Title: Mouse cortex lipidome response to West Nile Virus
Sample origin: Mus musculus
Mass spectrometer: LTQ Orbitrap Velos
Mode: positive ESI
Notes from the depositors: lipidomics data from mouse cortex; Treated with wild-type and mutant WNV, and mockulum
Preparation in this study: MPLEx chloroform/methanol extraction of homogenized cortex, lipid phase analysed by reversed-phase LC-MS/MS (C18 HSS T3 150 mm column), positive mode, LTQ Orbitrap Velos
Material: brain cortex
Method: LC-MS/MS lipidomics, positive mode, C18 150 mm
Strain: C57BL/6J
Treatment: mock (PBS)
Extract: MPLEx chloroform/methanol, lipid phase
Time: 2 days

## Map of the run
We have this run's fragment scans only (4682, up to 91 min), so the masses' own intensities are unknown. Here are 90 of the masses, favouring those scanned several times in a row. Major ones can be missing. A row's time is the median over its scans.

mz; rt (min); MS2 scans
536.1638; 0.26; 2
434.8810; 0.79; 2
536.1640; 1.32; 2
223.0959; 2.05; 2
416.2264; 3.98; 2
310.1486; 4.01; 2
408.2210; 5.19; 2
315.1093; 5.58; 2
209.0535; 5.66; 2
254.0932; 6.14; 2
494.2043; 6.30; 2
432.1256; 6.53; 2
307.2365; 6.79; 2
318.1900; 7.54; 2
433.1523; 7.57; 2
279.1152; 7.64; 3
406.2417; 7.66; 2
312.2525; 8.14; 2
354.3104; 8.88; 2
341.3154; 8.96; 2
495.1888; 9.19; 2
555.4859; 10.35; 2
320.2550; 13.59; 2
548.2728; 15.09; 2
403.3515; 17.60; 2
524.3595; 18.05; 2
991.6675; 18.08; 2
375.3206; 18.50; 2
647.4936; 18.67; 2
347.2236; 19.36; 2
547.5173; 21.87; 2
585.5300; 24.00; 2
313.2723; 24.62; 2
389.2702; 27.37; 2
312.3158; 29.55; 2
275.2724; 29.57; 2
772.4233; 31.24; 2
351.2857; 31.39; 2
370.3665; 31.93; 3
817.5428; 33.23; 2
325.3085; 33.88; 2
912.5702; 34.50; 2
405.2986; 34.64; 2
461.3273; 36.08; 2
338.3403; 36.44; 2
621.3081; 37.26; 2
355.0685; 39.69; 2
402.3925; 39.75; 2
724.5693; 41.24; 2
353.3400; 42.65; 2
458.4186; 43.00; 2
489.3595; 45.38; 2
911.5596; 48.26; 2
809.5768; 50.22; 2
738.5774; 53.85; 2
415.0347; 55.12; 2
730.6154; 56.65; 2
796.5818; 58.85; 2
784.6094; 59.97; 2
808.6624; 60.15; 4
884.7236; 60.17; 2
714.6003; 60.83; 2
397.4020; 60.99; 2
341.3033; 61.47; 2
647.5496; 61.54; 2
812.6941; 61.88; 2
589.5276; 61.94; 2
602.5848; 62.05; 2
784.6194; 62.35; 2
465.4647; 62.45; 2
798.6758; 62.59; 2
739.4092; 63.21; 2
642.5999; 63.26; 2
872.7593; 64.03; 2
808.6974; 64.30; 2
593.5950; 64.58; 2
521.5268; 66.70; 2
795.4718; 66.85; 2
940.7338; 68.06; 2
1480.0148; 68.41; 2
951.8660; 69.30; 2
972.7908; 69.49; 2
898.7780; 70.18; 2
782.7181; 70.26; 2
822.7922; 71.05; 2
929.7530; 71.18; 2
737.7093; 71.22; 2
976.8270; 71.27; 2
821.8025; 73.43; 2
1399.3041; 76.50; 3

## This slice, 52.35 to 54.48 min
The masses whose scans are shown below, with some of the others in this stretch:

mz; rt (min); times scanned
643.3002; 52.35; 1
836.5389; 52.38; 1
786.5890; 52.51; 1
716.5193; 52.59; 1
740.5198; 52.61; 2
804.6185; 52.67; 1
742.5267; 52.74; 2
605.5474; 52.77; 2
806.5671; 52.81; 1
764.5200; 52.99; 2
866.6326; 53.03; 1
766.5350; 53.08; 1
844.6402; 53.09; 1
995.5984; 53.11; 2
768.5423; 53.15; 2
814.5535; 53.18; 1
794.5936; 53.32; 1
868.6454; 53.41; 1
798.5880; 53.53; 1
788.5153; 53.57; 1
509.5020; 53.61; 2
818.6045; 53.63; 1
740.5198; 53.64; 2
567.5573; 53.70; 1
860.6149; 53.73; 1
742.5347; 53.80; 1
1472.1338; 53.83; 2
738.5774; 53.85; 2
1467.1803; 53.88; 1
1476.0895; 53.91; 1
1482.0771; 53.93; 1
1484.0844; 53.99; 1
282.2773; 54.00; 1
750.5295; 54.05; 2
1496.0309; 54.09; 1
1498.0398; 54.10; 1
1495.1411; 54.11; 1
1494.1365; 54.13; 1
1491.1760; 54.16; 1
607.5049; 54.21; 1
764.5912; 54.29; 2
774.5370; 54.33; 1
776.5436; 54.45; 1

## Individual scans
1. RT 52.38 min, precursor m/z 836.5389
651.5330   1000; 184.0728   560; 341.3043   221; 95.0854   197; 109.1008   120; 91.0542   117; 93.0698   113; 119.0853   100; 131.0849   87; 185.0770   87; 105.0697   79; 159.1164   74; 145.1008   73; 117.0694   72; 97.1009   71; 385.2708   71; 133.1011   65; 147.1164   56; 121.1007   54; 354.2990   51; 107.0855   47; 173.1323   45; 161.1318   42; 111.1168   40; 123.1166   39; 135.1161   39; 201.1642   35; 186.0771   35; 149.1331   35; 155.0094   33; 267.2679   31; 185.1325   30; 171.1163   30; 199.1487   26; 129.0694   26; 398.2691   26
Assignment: [M+H]+ of PS 40:6, C46H78NO10P (rule-based lipid annotation).
Annotated peaks: 385.2708 C18H42O6P+ | 354.2990 C21H40NO3+ | 341.3043 C21H41O3+ | 173.1323 C13H17+ | 161.1318 C12H17+ | 159.1164 C12H15+ | 147.1164 C11H15+ | 145.1008 C11H13+ | 133.1011 C10H13+ | 131.0849 C10H11+ | 121.1007 C9H13+ | 119.0853 C9H11+ | 117.0694 C9H9+ | 109.1008 C8H13+ | 107.0855 C8H11+ | 105.0697 C8H9+ | 97.1009 C7H13+ | 95.0854 C7H11+ | 93.0698 C7H9+ | 91.0542 C7H7+

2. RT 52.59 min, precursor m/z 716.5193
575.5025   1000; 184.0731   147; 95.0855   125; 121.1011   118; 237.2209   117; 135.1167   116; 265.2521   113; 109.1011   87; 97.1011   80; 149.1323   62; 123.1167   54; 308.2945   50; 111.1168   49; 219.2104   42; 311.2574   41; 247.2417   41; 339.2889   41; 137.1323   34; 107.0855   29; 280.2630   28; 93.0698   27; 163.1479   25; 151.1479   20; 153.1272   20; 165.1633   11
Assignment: Ion formula C39H75NO8P+; adduct and structure open. (p = 1.00).
Annotated peaks: 575.5025 C37H67O4+ | 339.2889 C21H39O3+ | 311.2574 C19H35O3+ | 308.2945 C20H38NO+ | 265.2521 C18H33O+ | 247.2417 C18H31+ | 237.2209 C16H29O+ | 219.2104 C16H27+ | 184.0731 C5H15NO4P+ | 149.1323 C11H17+ | 135.1167 C10H15+ | 123.1167 C9H15+ | 121.1011 C9H13+ | 111.1168 C8H15+ | 109.1011 C8H13+ | 97.1011 C7H13+ | 95.0855 C7H11+

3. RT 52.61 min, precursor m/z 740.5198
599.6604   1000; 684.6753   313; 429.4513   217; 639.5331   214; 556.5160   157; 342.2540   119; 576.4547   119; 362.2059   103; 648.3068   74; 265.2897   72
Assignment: Ion formula C41H75NO8P+; adduct and structure open. A better scan would help confirm this.

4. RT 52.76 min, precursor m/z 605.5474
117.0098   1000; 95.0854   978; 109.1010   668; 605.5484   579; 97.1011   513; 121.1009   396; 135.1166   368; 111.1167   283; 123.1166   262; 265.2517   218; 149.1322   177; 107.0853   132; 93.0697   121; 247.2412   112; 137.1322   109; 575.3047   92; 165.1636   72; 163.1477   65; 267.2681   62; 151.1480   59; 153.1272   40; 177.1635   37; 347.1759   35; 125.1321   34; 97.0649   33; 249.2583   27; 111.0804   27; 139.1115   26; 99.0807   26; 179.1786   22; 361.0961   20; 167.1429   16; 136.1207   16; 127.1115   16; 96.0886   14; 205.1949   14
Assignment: Ion formula C39H73O4+; adduct and structure open. (p = 0.96).
Annotated peaks: 605.5484 precursor | 267.2681 C18H35O+ | 265.2517 C18H33O+ | 247.2412 C18H31+ | 165.1636 C12H21+ | 163.1477 C12H19+ | 153.1272 C10H17O+ | 151.1480 C11H19+ | 149.1322 C11H17+ | 137.1322 C10H17+ | 135.1166 C10H15+ | 123.1166 C9H15+ | 121.1009 C9H13+ | 111.1167 C8H15+ | 109.1010 C8H13+ | 107.0853 C8H11+ | 97.1011 C7H13+ | 95.0854 C7H11+ | 93.0697 C7H9+

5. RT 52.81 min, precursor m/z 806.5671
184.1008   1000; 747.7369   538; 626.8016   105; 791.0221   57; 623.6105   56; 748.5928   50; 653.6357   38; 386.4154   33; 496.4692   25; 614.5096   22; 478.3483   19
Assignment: Ion formula probably C46H81NO8P+. (p = 0.59).
Annotated peaks: 623.6105 C44H79O+

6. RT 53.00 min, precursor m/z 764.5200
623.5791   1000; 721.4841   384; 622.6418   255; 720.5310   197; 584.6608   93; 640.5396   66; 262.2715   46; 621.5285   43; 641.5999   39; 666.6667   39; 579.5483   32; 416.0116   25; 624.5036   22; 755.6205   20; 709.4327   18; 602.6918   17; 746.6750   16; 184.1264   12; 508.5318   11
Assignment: Ion formula probably C43H75NO8P+. Much of the strong signal is not assigned to this ion.

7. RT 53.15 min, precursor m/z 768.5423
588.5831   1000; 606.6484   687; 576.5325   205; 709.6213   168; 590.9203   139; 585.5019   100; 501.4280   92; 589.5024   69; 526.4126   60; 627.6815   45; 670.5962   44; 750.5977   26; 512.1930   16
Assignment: A weak lead: PE 38:5, C43H76NO8P, [M+H]+. The selected precursor is its M+2 isotope peak. (p = 0.57)

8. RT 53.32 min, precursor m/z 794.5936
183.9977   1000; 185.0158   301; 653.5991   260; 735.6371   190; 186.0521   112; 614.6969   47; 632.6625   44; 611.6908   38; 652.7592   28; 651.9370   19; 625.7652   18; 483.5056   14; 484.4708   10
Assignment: Ion formula probably C46H83NO7P+. The selected precursor is its M+2 isotope peak.

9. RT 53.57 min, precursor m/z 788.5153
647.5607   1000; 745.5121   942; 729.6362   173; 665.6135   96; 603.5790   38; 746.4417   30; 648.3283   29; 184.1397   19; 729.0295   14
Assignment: Ion C43H76NNaO8P+, likely [M+Na]+ of C43H76NO8P; structure open. (p = 0.77). Class: Glycerophospholipids. A better scan would help confirm this.
Annotated peaks: 745.5121 C42H75NaO7P+ loss of HNCO | 647.5607 C41H75O5+

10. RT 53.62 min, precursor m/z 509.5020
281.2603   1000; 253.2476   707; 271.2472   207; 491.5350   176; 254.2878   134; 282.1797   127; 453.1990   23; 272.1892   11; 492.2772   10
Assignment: Ion formula C32H65N2O2+; adduct and structure open. A better scan would help confirm this. Much of the strong signal is not assigned to this ion.

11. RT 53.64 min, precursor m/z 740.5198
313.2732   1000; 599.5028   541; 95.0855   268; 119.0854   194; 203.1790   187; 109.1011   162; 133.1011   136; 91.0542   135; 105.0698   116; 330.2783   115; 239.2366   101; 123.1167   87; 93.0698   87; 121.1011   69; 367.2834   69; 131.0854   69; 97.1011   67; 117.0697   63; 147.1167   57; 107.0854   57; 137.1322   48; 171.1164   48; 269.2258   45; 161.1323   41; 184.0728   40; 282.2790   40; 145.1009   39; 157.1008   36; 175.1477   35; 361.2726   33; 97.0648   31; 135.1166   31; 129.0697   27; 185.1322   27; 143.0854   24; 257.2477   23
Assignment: Lipid PE 36:4 (C41H74NO8P, [M+H]+); chains and positions are not fixed. (p = 0.99).
Annotated peaks: 599.5028 C39H67O4+ | 367.2834 C22H39O4+ | 330.2783 C22H36NO+ | 313.2732 C19H37O3+ | 282.2790 C18H36NO+ | 269.2258 C20H29+ | 239.2366 C16H31O+ | 203.1790 C15H23+ | 184.0728 C5H15NO4P+ | 171.1164 C13H15+ | 161.1323 C12H17+ | 147.1167 C11H15+ | 137.1322 C10H17+ | 133.1011 C10H13+ | 131.0854 C10H11+ | 123.1167 C9H15+ | 121.1011 C9H13+ | 119.0854 C9H11+ | 117.0697 C9H9+ | 109.1011 C8H13+ | 107.0854 C8H11+ | 105.0698 C8H9+ | 97.1011 C7H13+ | 95.0855 C7H11+ | 93.0698 C7H9+ | 91.0542 C7H7+

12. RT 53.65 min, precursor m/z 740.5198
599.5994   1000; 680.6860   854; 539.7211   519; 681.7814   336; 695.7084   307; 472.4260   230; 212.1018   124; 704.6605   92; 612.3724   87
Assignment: Ion formula probably C41H75NO8P+. Much of the strong signal is not assigned to this ion.

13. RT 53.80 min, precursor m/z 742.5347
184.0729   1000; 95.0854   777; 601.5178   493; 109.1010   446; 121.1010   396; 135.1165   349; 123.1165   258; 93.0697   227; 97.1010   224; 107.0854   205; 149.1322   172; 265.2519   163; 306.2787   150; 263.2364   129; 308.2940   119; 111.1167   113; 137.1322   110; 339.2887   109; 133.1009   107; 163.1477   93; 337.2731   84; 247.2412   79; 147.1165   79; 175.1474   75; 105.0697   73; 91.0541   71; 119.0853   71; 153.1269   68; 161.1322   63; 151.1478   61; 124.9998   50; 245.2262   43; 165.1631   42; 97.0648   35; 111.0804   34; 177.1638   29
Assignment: Ion formula C41H77NO8P+; adduct and structure open. (p = 1.00). Class: Glycerophospholipids.
Annotated peaks: 601.5178 C39H69O4+ | 339.2887 C21H39O3+ | 337.2731 C21H37O3+ | 308.2940 C20H38NO+ | 306.2787 C20H36NO+ | 265.2519 C18H33O+ | 263.2364 C18H31O+ | 247.2412 C18H31+ | 245.2262 C18H29+ | 184.0729 C5H15NO4P+ | 175.1474 C13H19+ | 165.1631 C12H21+ | 163.1477 C12H19+ | 161.1322 C12H17+ | 153.1269 C10H17O+ | 151.1478 C11H19+ | 149.1322 C11H17+ | 147.1165 C11H15+ | 137.1322 C10H17+ | 135.1165 C10H15+ | 133.1009 C10H13+ | 124.9998 C2H6O4P+ | 123.1165 C9H15+ | 121.1010 C9H13+ | 119.0853 C9H11+ | 111.1167 C8H15+ | 109.1010 C8H13+ | 107.0854 C8H11+ | 105.0697 C8H9+ | 97.1010 C7H13+ | 95.0854 C7H11+ | 93.0697 C7H9+ | 91.0541 C7H7+

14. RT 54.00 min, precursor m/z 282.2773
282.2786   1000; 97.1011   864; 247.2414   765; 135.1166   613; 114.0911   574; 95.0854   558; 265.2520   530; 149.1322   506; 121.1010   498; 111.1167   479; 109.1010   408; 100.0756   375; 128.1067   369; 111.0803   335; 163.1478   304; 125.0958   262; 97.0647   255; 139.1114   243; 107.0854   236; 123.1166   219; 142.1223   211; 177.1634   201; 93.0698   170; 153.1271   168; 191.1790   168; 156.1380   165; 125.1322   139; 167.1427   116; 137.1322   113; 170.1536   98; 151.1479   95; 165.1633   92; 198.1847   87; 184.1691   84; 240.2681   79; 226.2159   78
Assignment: A weak lead: FA 18:1 amide, C18H35NO, [M+H]+. (p = 0.53).
Annotated peaks: 282.2786 precursor | 265.2520 C18H33O+ loss of NH3 | 247.2414 C18H31+ loss of H2O + NH3 | 240.2681 C16H34N+ loss of C2H2O | 226.2159 C14H28NO+ loss of C4H8 | 198.1847 C12H24NO+ loss of C6H12 | 184.1691 C11H22NO+ loss of C7H14 | 170.1536 C10H20NO+ | 167.1427 C11H19O+ | 165.1633 C12H21+ | 156.1380 C9H18NO+ | 153.1271 C10H17O+ | 151.1479 C11H19+ | 149.1322 C11H17+ | 142.1223 C8H16NO+ | 139.1114 C9H15O+ | 137.1322 C10H17+ | 135.1166 C10H15+ | 128.1067 C7H14NO+ | 125.1322 C9H17+ | 125.0958 C8H13O+ | 123.1166 C9H15+ | 121.1010 C9H13+ | 114.0911 C6H12NO+ | 111.1167 C8H15+ | 111.0803 C7H11O+ | 109.1010 C8H13+ | 107.0854 C8H11+ | 100.0756 C5H10NO+ | 97.1011 C7H13+ | 97.0647 C6H9O+ | 95.0854 C7H11+ | 93.0698 C7H9+

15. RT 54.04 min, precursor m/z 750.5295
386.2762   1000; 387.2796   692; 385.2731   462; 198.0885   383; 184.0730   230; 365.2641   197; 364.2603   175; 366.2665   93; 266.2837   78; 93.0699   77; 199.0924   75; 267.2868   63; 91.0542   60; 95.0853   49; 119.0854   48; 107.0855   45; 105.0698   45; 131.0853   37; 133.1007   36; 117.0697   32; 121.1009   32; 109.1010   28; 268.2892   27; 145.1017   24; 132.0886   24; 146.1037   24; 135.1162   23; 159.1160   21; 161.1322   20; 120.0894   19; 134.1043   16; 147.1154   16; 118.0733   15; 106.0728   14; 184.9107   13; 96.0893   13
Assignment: Low-mass fragments fit 93.0699 C7H9+, 91.0542 C7H7+. Formula: undetermined. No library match.

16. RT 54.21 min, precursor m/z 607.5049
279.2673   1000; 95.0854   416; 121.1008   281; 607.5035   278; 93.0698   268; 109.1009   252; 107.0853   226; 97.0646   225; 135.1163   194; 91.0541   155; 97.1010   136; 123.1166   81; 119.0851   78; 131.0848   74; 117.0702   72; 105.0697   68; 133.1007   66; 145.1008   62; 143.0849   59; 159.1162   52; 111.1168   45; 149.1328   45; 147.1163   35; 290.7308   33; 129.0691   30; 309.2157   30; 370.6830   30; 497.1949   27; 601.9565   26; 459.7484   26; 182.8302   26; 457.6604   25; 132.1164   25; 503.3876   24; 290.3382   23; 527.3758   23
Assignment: Ion formula probably C41H67O3+.
Annotated peaks: 607.5035 precursor | 279.2673 C19H35O+ | 159.1162 C12H15+ | 149.1328 C11H17+ | 145.1008 C11H13+ | 143.0849 C11H11+ | 135.1163 C10H15+ | 133.1007 C10H13+ | 131.0848 C10H11+ | 123.1166 C9H15+ | 121.1008 C9H13+ | 119.0851 C9H11+ | 117.0702 C9H9+ | 111.1168 C8H15+ | 109.1009 C8H13+ | 107.0853 C8H11+ | 105.0697 C8H9+ | 97.1010 C7H13+ | 97.0646 C6H9O+ | 95.0854 C7H11+ | 93.0698 C7H9+ | 91.0541 C7H7+

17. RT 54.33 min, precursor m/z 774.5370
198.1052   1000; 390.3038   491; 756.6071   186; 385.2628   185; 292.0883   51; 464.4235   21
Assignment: Ion formula probably C45H77NO7P+. A better scan would help confirm this.

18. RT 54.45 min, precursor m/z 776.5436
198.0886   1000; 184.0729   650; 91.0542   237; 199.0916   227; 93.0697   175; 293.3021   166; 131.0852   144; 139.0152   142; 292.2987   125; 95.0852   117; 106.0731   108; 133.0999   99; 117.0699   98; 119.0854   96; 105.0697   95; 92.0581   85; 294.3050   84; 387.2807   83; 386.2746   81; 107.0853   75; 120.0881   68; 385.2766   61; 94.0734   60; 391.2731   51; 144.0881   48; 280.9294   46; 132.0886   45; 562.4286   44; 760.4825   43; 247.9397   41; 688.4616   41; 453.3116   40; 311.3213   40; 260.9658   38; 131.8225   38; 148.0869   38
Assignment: Low-mass fragments fit 131.0852 C10H11+, 119.0854 C9H11+, 117.0699 C9H9+, 107.0853 C8H11+, 105.0697 C8H9+, 95.0852 C7H11+, 93.0697 C7H9+, 91.0542 C7H7+. Possible markers: 91.0542 (benzyl or tropylium). Formula: undetermined. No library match.

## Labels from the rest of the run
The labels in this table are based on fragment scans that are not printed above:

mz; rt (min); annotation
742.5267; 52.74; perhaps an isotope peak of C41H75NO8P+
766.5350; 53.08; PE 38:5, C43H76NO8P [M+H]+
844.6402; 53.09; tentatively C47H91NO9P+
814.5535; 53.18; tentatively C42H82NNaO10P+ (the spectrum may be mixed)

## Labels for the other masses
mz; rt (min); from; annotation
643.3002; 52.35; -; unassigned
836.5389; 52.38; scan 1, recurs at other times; PS 40:6, C46H78NO10P [M+H]+ (perhaps background, or a peak's tail)
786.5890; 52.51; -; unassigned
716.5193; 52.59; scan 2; C39H75NO8P+
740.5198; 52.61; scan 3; probably C41H75NO8P+
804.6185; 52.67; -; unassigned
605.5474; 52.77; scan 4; C39H73O4+
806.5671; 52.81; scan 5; tentatively C46H81NO8P+
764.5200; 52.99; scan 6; tentatively C43H75NO8P+ (the spectrum may be mixed)
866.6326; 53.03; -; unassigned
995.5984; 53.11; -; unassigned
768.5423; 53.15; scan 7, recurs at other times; perhaps an isotope peak of C43H77NO8P+ (perhaps background, or a peak's tail)
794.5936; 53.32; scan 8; perhaps an isotope peak of C46H83NO7P+
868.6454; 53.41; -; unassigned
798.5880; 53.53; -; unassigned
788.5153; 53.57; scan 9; probably C43H76NO8P [M+Na]+
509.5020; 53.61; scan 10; probably C32H65N2O2+ (the spectrum may be mixed)
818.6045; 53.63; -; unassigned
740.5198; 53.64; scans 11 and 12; PE 36:4, C41H74NO8P [M+H]+
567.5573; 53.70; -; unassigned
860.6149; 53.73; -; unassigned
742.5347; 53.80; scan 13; C41H77NO8P+
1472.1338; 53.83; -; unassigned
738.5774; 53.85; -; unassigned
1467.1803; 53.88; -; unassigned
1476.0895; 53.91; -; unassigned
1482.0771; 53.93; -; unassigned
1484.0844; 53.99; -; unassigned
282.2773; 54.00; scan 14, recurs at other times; tentatively FA 18:1 amide, C18H35NO [M+H]+, usually a lab contaminant (perhaps background, or a peak's tail)
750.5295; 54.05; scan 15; unassigned
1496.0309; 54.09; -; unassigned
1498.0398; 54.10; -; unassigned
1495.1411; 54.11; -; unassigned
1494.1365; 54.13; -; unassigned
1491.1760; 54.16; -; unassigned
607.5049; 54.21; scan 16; tentatively C41H67O3+
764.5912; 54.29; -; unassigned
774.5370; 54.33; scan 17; tentatively C45H77NO7P+
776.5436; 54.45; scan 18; unassigned